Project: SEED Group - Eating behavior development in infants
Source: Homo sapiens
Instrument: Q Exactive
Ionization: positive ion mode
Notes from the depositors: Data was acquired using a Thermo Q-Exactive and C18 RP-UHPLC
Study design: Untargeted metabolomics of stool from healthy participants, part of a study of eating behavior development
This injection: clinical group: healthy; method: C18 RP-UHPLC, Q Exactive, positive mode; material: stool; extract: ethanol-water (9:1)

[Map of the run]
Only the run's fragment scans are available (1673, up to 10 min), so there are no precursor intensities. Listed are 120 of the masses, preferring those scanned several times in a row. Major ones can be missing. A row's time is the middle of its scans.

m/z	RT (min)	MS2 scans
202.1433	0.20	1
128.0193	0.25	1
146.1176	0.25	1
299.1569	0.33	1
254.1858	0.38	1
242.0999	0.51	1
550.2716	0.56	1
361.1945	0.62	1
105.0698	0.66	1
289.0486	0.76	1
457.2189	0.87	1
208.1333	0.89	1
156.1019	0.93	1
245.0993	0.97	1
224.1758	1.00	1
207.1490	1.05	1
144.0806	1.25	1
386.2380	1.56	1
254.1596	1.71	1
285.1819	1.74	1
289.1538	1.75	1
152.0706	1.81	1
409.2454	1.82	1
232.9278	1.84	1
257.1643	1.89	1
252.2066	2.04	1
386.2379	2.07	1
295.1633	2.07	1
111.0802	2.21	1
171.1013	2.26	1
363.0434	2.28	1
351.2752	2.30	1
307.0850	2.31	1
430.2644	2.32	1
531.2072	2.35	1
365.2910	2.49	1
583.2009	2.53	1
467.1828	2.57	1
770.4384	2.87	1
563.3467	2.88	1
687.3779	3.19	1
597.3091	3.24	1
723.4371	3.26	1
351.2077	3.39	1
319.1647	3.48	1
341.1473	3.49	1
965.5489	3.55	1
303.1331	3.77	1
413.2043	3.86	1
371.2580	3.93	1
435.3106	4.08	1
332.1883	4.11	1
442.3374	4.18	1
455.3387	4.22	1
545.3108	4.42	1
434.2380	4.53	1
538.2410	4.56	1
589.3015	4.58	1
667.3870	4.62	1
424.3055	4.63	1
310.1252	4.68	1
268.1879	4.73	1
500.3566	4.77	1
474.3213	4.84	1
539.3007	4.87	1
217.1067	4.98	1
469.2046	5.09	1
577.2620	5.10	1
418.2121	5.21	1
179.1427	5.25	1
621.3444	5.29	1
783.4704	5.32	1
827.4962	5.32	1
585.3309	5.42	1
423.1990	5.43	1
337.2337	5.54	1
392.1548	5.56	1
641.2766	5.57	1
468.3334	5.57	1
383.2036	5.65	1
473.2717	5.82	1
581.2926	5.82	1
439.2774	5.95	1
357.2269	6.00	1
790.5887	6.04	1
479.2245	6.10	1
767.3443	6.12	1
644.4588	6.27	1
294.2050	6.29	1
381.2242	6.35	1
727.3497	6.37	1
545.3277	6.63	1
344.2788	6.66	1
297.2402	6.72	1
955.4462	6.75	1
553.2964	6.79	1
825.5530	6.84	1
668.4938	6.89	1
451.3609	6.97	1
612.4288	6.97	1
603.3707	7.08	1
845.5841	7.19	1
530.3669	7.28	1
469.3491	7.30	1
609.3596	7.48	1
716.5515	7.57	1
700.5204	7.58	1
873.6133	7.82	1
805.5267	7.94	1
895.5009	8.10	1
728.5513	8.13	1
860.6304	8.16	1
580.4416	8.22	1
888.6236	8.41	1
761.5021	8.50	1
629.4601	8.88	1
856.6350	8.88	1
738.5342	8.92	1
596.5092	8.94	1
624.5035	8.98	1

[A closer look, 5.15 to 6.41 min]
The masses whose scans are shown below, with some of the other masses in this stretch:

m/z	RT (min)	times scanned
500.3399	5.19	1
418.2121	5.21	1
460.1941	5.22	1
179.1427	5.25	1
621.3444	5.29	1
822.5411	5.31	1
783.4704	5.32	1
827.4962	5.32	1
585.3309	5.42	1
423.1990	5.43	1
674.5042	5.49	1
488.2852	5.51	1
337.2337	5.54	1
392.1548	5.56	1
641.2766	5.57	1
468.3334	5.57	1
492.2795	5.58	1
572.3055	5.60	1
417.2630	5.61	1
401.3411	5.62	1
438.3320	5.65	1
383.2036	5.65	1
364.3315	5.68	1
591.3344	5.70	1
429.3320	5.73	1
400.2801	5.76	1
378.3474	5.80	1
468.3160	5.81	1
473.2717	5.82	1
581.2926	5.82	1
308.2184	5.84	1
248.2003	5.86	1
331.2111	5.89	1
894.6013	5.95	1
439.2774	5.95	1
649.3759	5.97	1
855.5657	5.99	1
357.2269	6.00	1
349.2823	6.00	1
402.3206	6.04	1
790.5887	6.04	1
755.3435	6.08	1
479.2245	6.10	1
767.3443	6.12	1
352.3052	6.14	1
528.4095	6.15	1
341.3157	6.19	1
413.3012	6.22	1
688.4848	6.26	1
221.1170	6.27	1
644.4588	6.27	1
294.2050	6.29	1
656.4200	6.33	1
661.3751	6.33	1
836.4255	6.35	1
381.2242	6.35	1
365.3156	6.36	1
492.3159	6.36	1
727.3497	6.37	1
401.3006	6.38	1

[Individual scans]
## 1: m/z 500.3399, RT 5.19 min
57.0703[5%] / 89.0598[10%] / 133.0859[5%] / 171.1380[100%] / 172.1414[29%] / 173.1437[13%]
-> C23H50NO10+; most likely C23H46O10 as [M+NH4]+. No structure assigned. Class: Glycerolipids.
Candidates for C23H46O10 [M+NH4]+, with the chance of each: CCCCCCCC(=O)OCCOCCOCC(O)COCCOCCOCCOCCO (in silico): 0.09; CCCCCCCC(=O)OCCOCC(O)COCCOCCOCCOCCOCCO (in silico): 0.07; something else: 0.84

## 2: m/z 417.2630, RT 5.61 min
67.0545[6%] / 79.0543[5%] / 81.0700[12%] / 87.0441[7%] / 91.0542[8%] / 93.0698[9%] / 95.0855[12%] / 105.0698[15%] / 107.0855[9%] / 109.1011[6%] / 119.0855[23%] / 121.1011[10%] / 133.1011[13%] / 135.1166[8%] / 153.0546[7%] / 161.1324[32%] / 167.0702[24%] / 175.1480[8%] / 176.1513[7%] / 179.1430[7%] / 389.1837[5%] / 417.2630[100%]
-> C25H37O5+; most likely C25H36O5 as [M+H]+. No structure assigned.

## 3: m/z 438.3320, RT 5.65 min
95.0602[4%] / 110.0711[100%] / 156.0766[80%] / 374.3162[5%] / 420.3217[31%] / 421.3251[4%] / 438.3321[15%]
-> C24H44N3O4+; most likely C24H43N3O4 as [M+H]+. No structure assigned.

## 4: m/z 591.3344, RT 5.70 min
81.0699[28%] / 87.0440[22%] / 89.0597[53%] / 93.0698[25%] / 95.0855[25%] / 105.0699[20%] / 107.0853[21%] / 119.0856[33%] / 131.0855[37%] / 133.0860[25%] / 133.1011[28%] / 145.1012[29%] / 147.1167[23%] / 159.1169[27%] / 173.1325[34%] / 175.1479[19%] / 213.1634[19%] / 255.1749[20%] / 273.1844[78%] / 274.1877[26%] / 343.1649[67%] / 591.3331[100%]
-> C27H52NaO12+; most likely C27H52O12 as [M+Na]+. No structure assigned. Class: Carboxylic acids and derivatives. Another ion of the same compound would help confirm this.

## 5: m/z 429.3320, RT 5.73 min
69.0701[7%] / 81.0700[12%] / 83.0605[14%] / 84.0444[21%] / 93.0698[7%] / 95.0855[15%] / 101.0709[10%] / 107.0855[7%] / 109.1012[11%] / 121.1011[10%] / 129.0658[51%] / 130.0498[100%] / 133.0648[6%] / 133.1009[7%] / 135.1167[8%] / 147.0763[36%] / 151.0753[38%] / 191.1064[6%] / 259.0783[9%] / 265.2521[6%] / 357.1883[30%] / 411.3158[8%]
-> C23H45N2O5+; most likely C23H44N2O5 as [M+H]+. No structure assigned.

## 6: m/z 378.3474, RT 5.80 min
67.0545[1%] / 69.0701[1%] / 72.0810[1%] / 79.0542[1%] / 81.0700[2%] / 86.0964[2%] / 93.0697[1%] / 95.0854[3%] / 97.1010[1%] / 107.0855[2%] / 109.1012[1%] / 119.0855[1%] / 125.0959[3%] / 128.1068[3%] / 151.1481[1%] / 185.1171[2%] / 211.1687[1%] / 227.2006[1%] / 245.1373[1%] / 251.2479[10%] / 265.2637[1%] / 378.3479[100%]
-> Best ion formula, uncertain: C23H44N3O+.

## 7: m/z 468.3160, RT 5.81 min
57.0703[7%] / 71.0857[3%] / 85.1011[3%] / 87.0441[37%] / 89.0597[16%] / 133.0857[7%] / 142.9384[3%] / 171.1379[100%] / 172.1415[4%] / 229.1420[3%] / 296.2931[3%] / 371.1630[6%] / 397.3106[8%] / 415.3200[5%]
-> C22H46NO9+; most likely C22H42O9 as [M+NH4]+. No structure assigned.
Candidates for C22H42O9 [M+NH4]+, with the chance of each: CCCCC(CC)C(=O)OCCOCCOCCOCCOCCOCCOC(C)=O: 0.05; CCCCCCCC(=O)OCCOCCOCCOCCOCCOCCC(=O)OC: 0.04; CCCCCCCC(=O)OCCOCCOCCOCCOCCOCCOC(C)=O: 0.04; something else: 0.87

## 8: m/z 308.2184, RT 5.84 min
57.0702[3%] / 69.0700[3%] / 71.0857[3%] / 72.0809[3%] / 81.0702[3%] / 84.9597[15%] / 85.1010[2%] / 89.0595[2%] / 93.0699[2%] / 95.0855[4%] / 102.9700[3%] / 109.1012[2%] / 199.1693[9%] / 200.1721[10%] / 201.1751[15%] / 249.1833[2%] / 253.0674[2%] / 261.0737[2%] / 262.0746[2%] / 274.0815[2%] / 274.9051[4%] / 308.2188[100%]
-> Small ions: 95.0855 C7H11+, 81.0702 C6H9+, 71.0857 C5H11+, 69.0700 C5H9+, 57.0702 C4H9+.

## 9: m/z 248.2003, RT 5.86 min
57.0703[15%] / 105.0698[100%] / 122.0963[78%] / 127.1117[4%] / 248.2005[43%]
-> Level 3: C16H25NO | [M+H]+ | CCCCCCCC(=O)NCCc1ccccc1 or isomer. Class: Lipids and lipid-like molecules > Fatty Acyls.

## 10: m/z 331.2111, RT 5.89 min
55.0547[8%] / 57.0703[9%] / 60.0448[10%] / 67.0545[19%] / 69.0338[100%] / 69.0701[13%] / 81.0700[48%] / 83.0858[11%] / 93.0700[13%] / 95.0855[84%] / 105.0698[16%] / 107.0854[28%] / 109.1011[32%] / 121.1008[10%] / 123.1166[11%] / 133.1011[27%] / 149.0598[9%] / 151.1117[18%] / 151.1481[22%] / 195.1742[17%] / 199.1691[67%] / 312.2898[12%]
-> C17H31O6+; most likely C17H30O6 as [M+H]+. No structure assigned.

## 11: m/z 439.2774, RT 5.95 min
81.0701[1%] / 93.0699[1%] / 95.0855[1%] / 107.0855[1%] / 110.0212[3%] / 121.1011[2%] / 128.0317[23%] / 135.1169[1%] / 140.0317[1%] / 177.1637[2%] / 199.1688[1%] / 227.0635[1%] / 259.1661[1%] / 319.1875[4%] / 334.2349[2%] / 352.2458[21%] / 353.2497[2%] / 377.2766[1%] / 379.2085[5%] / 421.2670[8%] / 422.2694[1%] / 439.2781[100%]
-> C21H40N2NaO6+; most likely C21H40N2O6 as [M+Na]+. No structure assigned. Class: Carboxylic acids and derivatives.
Candidates for C21H40N2O6 [M+Na]+, with the chance of each: CCCCCCCCCCCCCC(O)CC(=O)NCC(=O)NC(CO)C(=O)O (in silico): 0.07; CC(C)CCCCCCCCCCC(O)CC(=O)NCC(=O)NC(CO)C(=O)O (in silico): 0.05; something else: 0.88

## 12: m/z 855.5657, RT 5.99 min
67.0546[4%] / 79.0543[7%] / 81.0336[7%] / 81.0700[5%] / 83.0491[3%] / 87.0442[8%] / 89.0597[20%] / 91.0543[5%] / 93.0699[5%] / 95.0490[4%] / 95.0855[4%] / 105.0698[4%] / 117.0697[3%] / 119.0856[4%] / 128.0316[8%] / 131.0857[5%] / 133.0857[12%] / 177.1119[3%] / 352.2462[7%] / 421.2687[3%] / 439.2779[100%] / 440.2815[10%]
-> Appears at about the same time as scan 11, and the two masses fit one molecule, C21H40N2O6, as [M+Na]+ there and [2M+Na]+ here. The ion is then C42H80N4NaO12+.

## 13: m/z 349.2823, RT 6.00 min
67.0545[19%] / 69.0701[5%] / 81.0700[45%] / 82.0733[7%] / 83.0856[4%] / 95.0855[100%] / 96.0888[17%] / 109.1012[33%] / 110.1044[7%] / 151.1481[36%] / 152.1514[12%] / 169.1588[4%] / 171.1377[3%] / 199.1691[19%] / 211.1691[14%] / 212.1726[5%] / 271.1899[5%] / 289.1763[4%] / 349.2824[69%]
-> C19H38N2NaO2+; most likely C19H38N2O2 as [M+Na]+. No structure assigned. Another ion of the same compound would help confirm this.

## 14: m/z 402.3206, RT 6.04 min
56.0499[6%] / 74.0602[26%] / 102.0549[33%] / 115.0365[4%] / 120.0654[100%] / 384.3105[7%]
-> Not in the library, but it fragments like 3-hydroxyhexadecanoyl threonine (CCCCCCCCCCCCCC(O)CC(=O)NC(C(=O)O)C(C)O) offset by +28.0313 = +C2H4. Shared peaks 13, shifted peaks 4. Ion C22H44NO5+, neutral C22H43NO5. Suggests C2H4 more (chain two carbons longer, or two methyls).

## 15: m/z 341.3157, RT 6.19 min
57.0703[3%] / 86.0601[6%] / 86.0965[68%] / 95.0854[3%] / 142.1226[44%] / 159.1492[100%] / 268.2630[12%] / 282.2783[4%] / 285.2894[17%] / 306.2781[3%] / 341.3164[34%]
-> C20H41N2O2+; most likely C20H40N2O2 as [M+H]+. No structure assigned.
Candidates for C20H40N2O2 [M+H]+, with the chance of each: CCCCCCCCCCCC(=O)NCCCCCNC(=O)CC (in silico): 0.13; something else: 0.87

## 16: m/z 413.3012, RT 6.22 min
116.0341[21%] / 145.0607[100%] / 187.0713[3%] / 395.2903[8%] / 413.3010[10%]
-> Best ion formula, uncertain: C22H41N2O5+. Another ion of the same compound would help confirm this.

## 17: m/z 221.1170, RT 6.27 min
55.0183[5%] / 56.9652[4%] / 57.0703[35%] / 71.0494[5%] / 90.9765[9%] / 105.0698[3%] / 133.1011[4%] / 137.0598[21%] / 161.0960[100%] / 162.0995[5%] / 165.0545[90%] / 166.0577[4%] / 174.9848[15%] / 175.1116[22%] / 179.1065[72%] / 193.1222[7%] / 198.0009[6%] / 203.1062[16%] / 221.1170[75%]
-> Ion formula C13H17O3+; adduct and structure open.

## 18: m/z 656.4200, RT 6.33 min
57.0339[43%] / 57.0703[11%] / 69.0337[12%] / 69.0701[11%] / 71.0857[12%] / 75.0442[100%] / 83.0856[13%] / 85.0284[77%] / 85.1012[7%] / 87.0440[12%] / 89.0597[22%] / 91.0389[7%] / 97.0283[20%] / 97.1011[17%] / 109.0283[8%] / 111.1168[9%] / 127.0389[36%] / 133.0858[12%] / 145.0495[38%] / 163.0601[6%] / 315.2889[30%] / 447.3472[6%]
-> C31H62NO13+; most likely C31H58O13 as [M+NH4]+. No structure assigned.

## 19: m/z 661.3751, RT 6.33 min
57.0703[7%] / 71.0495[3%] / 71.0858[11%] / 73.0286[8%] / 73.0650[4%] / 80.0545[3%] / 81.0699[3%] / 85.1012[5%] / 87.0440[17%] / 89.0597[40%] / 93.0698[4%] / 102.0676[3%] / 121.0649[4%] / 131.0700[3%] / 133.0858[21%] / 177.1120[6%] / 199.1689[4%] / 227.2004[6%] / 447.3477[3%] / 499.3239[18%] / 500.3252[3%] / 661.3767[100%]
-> Appears at about the same time as scan 18, and together they fit one molecule, C31H58O13, as [M+NH4]+ there and [M+Na]+ here. So this ion is probably C31H58NaO13+.

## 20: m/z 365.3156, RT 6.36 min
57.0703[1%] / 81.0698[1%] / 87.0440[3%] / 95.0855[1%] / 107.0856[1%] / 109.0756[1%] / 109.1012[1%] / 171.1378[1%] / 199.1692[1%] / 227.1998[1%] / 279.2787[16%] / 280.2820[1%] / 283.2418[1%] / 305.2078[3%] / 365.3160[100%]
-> Ion formula C22H41N2O2+; adduct and structure open.

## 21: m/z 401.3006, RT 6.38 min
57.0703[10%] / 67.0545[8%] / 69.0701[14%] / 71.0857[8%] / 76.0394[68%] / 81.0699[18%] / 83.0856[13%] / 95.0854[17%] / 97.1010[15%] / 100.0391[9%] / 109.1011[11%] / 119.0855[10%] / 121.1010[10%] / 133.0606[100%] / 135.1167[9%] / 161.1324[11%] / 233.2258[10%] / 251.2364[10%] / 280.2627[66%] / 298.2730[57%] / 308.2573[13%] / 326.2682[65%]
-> C21H41N2O5+; most likely C21H40N2O5 as [M+H]+. No structure assigned. Class: Carboxylic acids and derivatives.
Candidates for C21H40N2O5 [M+H]+, with the chance of each: CCCCCCCCCCCCCCC(O)CC(=O)NCC(=O)NCC(=O)O (in silico): 0.11; something else: 0.89

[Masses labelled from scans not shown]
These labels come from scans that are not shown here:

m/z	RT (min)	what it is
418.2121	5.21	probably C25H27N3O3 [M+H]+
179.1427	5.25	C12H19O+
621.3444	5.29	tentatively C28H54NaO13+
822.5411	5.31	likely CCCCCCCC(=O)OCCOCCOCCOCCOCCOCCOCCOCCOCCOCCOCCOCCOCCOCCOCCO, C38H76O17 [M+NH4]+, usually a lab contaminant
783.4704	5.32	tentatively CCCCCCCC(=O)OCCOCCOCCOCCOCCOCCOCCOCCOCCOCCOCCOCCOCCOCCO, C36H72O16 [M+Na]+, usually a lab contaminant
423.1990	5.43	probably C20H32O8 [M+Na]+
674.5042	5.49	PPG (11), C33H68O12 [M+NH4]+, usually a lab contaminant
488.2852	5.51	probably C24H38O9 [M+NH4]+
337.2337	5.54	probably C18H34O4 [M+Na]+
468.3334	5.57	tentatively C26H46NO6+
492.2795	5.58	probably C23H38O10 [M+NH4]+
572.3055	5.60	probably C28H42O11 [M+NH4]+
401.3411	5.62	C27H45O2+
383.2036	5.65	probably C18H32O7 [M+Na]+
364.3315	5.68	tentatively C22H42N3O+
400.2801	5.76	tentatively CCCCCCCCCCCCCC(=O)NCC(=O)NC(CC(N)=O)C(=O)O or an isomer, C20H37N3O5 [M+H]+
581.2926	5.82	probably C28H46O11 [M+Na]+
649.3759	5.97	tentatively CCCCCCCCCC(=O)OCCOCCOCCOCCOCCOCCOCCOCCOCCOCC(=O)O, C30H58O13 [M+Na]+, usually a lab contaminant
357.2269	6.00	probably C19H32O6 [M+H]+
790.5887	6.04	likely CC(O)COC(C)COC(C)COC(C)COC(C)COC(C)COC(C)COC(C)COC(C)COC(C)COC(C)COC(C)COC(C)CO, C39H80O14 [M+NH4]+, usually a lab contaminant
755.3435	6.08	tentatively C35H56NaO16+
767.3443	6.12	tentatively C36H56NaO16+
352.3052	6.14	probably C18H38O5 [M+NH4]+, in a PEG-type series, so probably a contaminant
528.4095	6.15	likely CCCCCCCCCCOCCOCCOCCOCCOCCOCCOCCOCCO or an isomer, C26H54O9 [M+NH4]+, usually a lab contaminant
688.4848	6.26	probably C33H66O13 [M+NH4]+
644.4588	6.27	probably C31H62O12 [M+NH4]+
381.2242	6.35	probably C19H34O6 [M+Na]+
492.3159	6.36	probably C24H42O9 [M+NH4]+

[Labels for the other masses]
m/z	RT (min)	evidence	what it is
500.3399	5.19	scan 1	probably C23H46O10 [M+NH4]+
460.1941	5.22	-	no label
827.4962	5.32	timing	probably [M+Na]+ of the molecule that gives 822.5411 (C38H76O17), usually a lab contaminant
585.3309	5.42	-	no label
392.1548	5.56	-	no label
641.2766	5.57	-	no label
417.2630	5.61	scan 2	probably C25H36O5 [M+H]+
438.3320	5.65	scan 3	probably C24H43N3O4 [M+H]+
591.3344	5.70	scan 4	probably C27H52O12 [M+Na]+
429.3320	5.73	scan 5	probably C23H44N2O5 [M+H]+
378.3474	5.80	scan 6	tentatively C23H44N3O+
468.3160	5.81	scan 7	probably C22H42O9 [M+NH4]+
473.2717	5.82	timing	probably [M+Na]+ of the molecule that gives 468.3160 (C22H42O9)
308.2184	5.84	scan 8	no label
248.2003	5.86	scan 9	tentatively CCCCCCCC(=O)NCCc1ccccc1 or an isomer, C16H25NO [M+H]+
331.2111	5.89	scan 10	probably C17H30O6 [M+H]+
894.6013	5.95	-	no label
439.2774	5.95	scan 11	probably C21H40N2O6 [M+Na]+
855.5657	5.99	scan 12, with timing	probably [2M+Na]+ of the molecule that gives 439.2774 (C21H40N2O6)
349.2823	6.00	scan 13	probably C19H38N2O2 [M+Na]+
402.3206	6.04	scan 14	C22H44NO5+
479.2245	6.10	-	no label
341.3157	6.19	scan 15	probably C20H40N2O2 [M+H]+
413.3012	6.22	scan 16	tentatively C22H41N2O5+
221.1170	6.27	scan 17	C13H17O3+
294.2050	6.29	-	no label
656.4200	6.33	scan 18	probably C31H58O13 [M+NH4]+
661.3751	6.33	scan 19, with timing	probably [M+Na]+ of the molecule that gives 656.4200 (C31H58O13)
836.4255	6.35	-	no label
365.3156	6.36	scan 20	C22H41N2O2+
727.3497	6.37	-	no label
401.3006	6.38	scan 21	probably C21H40N2O5 [M+H]+

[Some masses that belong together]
- At 5.31 min, 2 masses probably come from one molecule, likely CCCCCCCC(=O)OCCOCCOCCOCCOCCOCCOCCOCCOCCOCCOCCOCCOCCOCCOCCO (C38H76O17), usually a lab contaminant: 822.5411 [M+NH4]+ and 827.4962 [M+Na]+.
- At 5.81 min, 2 masses probably come from one molecule, C22H42O9: 468.3160 [M+NH4]+ and 473.2717 [M+Na]+.
- At 5.95 min, 2 masses probably come from one molecule, C21H40N2O6: 439.2774 [M+Na]+ and 855.5657 [2M+Na]+.
- At 6.33 min, 2 masses probably come from one molecule, C31H58O13: 656.4200 [M+NH4]+ and 661.3751 [M+Na]+.